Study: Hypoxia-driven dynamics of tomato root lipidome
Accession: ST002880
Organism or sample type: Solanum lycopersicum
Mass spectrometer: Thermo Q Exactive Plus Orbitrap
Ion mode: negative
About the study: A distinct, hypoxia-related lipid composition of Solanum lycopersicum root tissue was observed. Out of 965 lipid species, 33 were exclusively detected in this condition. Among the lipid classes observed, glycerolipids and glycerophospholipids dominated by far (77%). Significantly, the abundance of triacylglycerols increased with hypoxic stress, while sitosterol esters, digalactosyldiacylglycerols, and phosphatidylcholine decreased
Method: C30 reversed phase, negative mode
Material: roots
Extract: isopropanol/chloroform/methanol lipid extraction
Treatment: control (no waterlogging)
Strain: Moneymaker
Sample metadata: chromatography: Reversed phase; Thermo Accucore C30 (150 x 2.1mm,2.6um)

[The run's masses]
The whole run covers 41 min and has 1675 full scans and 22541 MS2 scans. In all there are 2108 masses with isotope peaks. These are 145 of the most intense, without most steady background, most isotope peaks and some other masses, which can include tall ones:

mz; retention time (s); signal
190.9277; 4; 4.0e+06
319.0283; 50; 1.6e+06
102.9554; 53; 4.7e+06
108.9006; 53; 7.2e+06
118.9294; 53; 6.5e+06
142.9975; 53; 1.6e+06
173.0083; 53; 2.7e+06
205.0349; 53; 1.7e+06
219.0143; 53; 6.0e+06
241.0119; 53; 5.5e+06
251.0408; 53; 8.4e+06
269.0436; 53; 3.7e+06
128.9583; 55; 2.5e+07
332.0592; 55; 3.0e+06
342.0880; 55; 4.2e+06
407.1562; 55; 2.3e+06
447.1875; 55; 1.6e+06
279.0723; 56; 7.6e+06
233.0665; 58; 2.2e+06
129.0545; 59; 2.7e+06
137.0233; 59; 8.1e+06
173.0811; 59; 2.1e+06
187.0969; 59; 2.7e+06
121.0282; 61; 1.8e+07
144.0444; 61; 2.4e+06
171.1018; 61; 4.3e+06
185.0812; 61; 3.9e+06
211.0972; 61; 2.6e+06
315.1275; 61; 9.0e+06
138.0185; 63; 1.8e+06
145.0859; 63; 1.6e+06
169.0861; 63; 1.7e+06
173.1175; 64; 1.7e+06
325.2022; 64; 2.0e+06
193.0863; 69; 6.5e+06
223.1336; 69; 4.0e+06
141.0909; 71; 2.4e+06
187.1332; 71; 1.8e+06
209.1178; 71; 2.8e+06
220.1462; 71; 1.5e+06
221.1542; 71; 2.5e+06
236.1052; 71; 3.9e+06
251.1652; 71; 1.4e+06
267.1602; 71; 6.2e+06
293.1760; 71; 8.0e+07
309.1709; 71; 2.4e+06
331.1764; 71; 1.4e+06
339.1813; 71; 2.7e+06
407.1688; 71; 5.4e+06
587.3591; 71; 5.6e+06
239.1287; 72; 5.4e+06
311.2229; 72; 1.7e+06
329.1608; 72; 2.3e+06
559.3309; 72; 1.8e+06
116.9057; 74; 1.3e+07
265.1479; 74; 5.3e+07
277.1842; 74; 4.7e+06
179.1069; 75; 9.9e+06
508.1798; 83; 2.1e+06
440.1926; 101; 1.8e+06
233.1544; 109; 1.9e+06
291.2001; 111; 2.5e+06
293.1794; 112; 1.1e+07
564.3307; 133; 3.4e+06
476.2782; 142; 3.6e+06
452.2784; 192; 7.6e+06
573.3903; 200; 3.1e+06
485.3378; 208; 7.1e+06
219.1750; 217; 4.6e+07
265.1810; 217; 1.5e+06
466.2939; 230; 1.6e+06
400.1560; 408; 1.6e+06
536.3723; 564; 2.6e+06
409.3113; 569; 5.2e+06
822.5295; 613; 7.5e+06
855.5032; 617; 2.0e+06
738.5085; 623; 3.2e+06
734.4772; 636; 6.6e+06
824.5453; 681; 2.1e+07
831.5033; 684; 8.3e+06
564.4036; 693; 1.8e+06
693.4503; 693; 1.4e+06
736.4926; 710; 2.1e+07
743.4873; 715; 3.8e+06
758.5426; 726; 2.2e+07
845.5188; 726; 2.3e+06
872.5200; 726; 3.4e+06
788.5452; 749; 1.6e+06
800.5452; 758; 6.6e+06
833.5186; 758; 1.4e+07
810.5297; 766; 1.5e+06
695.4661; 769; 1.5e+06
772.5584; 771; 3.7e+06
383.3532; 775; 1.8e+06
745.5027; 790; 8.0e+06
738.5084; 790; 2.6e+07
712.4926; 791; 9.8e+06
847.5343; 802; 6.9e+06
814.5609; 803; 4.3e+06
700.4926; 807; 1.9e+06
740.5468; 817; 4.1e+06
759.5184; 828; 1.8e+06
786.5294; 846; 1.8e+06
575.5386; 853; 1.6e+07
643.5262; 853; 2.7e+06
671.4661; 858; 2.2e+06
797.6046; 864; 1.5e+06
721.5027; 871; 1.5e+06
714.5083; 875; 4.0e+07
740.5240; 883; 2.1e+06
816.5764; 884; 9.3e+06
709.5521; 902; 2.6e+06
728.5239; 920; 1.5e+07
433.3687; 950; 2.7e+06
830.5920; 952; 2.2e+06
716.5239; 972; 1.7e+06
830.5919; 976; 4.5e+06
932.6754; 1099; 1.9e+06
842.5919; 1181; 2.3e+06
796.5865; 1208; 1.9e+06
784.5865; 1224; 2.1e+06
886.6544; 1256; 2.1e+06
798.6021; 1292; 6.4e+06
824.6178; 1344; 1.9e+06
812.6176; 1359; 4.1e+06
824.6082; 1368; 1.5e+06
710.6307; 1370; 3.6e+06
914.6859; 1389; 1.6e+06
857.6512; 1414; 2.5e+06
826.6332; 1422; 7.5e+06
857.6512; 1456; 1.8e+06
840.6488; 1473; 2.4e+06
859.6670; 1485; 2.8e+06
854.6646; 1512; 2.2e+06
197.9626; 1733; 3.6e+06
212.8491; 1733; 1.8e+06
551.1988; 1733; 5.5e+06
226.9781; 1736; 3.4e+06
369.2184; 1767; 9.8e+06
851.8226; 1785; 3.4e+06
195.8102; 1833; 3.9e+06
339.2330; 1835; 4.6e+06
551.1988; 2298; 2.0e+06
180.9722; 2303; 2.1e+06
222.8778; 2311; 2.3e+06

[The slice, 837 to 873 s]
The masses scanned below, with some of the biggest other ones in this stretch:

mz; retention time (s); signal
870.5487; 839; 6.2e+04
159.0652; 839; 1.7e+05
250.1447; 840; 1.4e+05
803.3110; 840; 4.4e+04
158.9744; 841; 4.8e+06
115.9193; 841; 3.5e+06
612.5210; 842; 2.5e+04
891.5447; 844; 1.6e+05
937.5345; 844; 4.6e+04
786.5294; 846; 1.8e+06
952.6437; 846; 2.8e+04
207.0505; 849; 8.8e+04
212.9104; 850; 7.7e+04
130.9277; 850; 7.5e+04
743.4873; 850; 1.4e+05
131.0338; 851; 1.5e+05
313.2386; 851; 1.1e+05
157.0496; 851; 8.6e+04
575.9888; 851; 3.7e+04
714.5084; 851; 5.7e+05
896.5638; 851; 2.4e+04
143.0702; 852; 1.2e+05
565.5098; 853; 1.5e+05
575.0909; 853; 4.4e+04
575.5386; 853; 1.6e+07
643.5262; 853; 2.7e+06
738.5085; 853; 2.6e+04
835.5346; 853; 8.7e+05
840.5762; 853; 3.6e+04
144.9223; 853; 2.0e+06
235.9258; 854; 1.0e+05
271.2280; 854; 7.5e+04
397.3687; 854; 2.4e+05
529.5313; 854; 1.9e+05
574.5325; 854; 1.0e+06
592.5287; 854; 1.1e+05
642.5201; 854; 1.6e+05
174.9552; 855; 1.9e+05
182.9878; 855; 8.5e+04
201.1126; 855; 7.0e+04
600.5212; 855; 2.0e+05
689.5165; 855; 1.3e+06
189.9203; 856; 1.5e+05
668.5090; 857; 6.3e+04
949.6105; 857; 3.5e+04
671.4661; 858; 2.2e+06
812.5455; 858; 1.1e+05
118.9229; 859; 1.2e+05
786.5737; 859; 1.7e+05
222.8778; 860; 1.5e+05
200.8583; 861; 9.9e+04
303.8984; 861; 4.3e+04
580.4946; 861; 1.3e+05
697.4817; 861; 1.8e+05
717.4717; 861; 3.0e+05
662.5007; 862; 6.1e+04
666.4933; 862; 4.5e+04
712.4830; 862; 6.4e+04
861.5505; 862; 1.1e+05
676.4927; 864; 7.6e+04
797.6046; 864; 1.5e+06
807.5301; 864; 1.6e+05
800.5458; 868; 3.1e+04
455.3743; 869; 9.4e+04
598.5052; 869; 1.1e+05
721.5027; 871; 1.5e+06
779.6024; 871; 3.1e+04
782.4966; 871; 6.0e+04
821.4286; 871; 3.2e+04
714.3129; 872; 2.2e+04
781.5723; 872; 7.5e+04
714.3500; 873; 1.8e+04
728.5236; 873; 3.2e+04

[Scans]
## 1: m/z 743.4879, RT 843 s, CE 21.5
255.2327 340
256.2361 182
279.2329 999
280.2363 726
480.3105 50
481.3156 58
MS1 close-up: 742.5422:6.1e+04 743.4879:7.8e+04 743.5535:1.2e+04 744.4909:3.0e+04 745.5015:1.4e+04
Likely formula C40H73O10P ([M-H]-, ion C40H72O10P-). Confidence 0.97.
Fragment ions: m/z 255.2327 C16H31O2- | m/z 279.2329 C18H31O2- | m/z 481.3156 C27H45O7-

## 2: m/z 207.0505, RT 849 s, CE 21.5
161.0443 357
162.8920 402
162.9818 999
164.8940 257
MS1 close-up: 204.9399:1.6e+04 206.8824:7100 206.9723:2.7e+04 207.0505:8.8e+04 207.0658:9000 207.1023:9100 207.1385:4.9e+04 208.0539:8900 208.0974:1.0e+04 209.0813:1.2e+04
Likely inorganic or metal-containing ion. Confidence 0.80. The spectrum may be mixed.

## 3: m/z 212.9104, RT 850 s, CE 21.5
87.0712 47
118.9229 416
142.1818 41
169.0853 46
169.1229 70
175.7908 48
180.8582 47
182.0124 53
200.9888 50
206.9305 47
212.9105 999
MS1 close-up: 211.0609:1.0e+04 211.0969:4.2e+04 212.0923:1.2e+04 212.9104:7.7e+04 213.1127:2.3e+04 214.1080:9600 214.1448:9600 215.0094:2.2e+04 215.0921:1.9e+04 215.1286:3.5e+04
Likely inorganic or metal-containing ion. This scan alone may not settle the call. Confidence 0.78.

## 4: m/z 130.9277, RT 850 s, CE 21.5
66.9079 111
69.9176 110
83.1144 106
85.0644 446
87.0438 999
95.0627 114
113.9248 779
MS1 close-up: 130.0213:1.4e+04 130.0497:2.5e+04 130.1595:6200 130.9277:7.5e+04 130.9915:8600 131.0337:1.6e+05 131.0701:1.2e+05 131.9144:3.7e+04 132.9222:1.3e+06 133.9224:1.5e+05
Likely inorganic or metal-containing ion. This scan alone may not settle the call. Confidence 0.78. The spectrum may be mixed.

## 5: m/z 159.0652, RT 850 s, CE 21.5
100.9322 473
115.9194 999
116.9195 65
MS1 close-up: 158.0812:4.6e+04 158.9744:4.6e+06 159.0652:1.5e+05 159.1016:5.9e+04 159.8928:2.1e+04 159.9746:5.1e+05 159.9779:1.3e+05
Likely inorganic or metal-containing ion. Confidence 0.80. The spectrum may be mixed.

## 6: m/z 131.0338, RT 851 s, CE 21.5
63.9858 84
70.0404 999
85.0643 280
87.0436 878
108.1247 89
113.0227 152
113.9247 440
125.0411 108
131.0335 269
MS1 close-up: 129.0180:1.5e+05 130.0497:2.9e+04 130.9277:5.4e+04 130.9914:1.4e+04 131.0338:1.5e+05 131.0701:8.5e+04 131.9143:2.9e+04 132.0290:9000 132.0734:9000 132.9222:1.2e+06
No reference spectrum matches. Formula: undetermined. Losses from the precursor: CO2 to 87.0436. The spectrum may be mixed.

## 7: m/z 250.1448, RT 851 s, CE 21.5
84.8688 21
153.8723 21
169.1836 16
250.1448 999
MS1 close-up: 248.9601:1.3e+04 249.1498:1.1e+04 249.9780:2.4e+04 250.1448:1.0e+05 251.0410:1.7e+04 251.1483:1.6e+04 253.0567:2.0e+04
Likely inorganic or metal-containing ion. This scan alone may not settle the call. Confidence 0.78.

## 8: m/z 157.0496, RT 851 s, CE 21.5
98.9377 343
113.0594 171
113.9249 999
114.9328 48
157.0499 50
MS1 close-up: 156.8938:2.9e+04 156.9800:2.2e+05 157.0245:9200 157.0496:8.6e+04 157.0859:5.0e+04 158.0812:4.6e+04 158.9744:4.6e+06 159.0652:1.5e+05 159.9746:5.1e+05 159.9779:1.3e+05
Likely inorganic or metal-containing ion. Confidence 0.80. The spectrum may be mixed.

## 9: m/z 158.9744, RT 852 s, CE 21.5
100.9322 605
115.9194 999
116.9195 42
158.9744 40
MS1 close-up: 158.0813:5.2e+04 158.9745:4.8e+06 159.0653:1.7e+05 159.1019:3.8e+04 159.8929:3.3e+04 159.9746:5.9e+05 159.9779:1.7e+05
Likely inorganic or metal-containing ion. Confidence 0.80.

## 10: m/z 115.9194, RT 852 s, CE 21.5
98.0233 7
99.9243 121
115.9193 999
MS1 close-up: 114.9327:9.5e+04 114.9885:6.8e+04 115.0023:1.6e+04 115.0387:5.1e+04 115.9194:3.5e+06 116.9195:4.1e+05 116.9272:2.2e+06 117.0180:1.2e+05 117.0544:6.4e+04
Likely inorganic or metal-containing ion. Confidence 0.80.

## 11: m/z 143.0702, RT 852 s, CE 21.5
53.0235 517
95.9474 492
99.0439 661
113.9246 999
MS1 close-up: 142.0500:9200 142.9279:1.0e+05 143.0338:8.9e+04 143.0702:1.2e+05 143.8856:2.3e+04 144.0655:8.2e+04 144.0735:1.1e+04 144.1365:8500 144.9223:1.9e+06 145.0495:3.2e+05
Likely inorganic or metal-containing ion. This scan alone may not settle the call. Confidence 0.78. The spectrum may be mixed.

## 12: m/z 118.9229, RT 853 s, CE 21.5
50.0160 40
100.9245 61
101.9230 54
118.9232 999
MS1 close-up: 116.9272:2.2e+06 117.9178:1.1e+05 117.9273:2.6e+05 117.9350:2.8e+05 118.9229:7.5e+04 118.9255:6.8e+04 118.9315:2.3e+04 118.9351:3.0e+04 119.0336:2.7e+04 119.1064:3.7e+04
Likely inorganic or metal-containing ion. This scan alone may not settle the call. Confidence 0.78. The spectrum may be mixed.

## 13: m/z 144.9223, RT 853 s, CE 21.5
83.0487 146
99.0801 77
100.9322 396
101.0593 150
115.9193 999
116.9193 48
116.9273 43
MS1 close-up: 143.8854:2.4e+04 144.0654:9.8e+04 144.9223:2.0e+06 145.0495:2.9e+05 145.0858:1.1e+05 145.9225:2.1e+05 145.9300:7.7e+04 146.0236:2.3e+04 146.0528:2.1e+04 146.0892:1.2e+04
Likely inorganic or metal-containing ion. Confidence 0.80.

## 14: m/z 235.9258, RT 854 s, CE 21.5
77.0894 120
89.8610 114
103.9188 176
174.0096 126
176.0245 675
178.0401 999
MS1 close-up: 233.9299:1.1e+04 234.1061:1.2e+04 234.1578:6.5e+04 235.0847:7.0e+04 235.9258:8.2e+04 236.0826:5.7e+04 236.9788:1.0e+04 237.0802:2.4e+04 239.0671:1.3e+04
Likely inorganic or metal-containing ion. This scan alone may not settle the call. Confidence 0.78.

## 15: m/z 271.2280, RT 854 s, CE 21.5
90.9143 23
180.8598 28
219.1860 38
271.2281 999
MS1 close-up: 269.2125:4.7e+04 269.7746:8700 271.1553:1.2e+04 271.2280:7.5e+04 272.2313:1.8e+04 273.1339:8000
Tentative composition C16H31O3-.

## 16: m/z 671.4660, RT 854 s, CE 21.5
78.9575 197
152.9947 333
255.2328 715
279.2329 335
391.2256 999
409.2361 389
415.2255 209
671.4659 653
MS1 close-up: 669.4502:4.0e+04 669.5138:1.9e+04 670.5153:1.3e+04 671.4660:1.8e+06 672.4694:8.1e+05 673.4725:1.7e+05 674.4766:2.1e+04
Level 3: PA 16:0_18:2 | C37H69O8P | [M-H]-.
Fragment ions: m/z 255.2328 C16H31O2- | m/z 279.2329 C18H31O2- | m/z 391.2256 C19H36O6P- | m/z 409.2361 C19H38O7P- | m/z 415.2255 C21H36O6P- | m/z 671.4659 C37H68O8P- precursor

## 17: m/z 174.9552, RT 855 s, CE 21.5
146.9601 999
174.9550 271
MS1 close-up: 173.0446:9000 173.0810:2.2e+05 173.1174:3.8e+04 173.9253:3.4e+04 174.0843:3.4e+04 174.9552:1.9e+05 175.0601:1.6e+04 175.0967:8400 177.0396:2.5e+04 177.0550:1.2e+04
Likely inorganic or metal-containing ion. Confidence 0.65.

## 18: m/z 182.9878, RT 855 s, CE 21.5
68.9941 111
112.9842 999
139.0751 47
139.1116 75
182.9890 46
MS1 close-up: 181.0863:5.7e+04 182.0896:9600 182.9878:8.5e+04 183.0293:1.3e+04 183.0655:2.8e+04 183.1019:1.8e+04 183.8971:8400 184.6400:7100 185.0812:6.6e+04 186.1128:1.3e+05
Likely inorganic or metal-containing ion. This scan alone may not settle the call. Confidence 0.78.

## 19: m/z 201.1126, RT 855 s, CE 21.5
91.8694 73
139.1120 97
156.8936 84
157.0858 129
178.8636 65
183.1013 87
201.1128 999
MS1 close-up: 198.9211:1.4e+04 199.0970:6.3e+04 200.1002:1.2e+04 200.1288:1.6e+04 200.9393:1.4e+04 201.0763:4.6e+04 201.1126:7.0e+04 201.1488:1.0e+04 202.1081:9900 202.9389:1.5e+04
Tentative composition C10H17O4-.

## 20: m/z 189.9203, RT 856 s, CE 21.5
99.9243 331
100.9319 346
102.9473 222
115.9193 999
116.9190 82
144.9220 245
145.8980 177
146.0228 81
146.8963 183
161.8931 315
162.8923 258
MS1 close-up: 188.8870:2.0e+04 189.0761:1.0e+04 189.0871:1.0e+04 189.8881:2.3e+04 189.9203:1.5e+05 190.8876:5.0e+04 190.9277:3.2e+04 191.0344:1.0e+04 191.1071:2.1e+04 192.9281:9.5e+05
Likely inorganic or metal-containing ion. Confidence 0.80.

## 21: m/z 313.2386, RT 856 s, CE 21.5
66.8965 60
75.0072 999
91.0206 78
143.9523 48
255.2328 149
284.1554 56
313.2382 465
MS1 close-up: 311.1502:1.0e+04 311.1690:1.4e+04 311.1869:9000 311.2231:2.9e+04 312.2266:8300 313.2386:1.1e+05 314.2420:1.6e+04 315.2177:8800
Likely formula C18H34O4 ([M-H]-, ion C18H33O4-). Much of the strong signal is not assigned to this ion.

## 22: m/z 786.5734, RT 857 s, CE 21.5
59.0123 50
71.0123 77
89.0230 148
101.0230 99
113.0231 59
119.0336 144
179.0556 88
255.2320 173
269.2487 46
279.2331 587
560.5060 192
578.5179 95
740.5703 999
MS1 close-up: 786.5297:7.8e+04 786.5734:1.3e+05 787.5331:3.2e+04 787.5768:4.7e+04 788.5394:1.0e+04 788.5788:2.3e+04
The ion is C43H80NO11-.

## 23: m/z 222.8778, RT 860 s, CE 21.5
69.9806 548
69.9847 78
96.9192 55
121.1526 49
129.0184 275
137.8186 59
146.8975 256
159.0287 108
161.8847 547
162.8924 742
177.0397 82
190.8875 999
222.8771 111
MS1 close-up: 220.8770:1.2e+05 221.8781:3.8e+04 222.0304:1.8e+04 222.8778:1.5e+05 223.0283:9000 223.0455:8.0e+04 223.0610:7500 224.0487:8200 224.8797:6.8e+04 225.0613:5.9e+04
Likely inorganic or metal-containing ion. Confidence 0.80.

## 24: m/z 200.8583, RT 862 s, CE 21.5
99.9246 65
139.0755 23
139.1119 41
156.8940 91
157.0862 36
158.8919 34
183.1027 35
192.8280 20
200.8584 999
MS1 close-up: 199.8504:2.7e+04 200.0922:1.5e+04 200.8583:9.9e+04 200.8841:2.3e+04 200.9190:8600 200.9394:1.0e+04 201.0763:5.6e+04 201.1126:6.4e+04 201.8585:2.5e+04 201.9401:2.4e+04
Likely inorganic or metal-containing ion. Confidence 0.80. The spectrum may be mixed.

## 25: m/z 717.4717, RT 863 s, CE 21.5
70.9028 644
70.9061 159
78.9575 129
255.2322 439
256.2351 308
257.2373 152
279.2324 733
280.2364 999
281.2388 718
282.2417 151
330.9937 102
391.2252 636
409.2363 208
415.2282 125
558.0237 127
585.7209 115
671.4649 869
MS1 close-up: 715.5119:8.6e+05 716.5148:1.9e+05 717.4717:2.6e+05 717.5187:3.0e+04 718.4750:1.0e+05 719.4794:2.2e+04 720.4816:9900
Elutes with scan 16, and together they fit one molecule, C37H69O8P, as [M-H]- there and [M+HCOO]- here. That would make the ion C38H70O10P-.

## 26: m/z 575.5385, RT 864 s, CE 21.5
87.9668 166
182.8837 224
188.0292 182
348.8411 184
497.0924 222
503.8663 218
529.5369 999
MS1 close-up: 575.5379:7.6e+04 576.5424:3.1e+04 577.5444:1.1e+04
Likely inorganic or metal-containing ion. Confidence 0.65.

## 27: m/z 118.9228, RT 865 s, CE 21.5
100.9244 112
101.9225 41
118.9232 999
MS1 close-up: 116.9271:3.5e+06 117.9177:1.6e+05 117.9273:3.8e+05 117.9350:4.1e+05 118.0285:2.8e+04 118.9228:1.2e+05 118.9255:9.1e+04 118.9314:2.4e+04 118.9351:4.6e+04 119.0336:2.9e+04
Likely inorganic or metal-containing ion. This scan alone may not settle the call. Confidence 0.78. The spectrum may be mixed.

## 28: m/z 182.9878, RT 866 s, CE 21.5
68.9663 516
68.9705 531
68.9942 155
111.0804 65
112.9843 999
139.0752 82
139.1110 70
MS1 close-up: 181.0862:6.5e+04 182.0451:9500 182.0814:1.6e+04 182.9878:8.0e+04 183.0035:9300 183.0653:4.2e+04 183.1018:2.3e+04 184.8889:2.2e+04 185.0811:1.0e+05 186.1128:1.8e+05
Likely inorganic or metal-containing ion. Confidence 0.80.

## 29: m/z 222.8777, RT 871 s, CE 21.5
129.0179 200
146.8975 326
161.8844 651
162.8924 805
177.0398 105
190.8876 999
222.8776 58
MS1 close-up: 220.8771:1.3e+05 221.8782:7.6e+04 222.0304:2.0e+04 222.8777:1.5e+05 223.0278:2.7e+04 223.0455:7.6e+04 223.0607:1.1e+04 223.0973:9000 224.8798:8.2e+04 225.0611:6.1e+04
Likely inorganic or metal-containing ion. Confidence 0.80.

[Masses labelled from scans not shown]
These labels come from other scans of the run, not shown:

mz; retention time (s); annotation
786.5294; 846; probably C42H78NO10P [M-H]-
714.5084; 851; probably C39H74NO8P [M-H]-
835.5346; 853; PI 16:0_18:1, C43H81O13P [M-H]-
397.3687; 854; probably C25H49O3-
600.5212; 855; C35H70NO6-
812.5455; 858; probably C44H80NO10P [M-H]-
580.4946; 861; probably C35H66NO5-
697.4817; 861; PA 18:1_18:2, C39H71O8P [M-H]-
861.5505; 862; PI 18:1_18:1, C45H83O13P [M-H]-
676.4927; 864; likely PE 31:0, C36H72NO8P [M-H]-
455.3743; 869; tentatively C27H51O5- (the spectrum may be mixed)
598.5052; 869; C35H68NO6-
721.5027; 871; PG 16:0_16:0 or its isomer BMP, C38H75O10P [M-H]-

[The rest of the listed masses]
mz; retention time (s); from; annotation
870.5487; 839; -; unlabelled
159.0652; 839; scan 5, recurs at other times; probably an inorganic or metal-containing ion (perhaps background, or a peak's tail)
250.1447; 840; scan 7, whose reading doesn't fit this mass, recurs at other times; unlabelled (perhaps background, or a peak's tail)
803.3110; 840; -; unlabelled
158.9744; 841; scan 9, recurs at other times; probably an inorganic or metal-containing ion (perhaps background, or a peak's tail)
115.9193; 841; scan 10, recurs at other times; probably an inorganic or metal-containing ion (perhaps background, or a peak's tail)
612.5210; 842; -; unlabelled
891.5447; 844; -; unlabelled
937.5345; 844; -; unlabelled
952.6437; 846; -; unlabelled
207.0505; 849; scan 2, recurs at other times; probably an inorganic or metal-containing ion (perhaps background, or a peak's tail)
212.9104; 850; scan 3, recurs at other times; probably an inorganic or metal-containing ion (perhaps background, or a peak's tail)
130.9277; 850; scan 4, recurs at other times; probably an inorganic or metal-containing ion (perhaps background, or a peak's tail)
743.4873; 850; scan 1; probably C40H73O10P [M-H]-
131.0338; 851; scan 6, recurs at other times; unlabelled (perhaps background, or a peak's tail)
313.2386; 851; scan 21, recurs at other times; probably C18H34O4 [M-H]- (the spectrum may be mixed) (perhaps background, or a peak's tail)
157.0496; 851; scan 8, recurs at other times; probably an inorganic or metal-containing ion (perhaps background, or a peak's tail)
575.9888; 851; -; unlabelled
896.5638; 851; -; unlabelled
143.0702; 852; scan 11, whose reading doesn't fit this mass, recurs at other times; unlabelled (perhaps background, or a peak's tail)
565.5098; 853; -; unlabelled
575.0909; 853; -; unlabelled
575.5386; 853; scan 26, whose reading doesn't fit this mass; unlabelled
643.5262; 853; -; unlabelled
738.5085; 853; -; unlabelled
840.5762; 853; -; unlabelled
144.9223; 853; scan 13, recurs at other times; probably an inorganic or metal-containing ion (perhaps background, or a peak's tail)
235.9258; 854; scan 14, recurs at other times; probably an inorganic or metal-containing ion (perhaps background, or a peak's tail)
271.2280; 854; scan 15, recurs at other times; tentatively C16H31O3- (perhaps background, or a peak's tail)
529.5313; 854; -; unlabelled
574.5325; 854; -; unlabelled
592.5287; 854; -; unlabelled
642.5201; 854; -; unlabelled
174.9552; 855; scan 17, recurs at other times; probably an inorganic or metal-containing ion (perhaps background, or a peak's tail)
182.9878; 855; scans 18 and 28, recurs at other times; probably an inorganic or metal-containing ion (perhaps background, or a peak's tail)
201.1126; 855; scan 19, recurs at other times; tentatively C10H17O4- (perhaps background, or a peak's tail)
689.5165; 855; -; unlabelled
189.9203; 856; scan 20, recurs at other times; probably an inorganic or metal-containing ion (perhaps background, or a peak's tail)
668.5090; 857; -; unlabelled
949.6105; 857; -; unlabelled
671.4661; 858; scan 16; PA 16:0_18:2, C37H69O8P [M-H]-
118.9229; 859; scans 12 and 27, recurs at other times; probably an inorganic or metal-containing ion (perhaps background, or a peak's tail)
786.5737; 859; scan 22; probably C43H80NO11-
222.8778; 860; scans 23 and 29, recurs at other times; probably an inorganic or metal-containing ion (perhaps background, or a peak's tail)
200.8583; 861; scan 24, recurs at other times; probably an inorganic or metal-containing ion (perhaps background, or a peak's tail)
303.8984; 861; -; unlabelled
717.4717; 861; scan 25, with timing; probably [M+HCOO]- of the molecule that gives 671.4661 (PA 16:0_18:2)
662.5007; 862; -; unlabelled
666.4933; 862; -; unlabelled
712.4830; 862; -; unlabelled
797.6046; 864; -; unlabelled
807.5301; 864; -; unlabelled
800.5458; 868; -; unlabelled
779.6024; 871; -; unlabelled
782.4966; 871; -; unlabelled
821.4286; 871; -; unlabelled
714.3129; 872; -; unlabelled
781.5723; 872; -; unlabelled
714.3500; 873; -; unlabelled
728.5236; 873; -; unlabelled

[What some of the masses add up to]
- At 858 s, 2 masses probably come from one molecule, PA 16:0_18:2 (C37H69O8P): 671.4661 [M-H]- and 717.4717 [M+HCOO]-.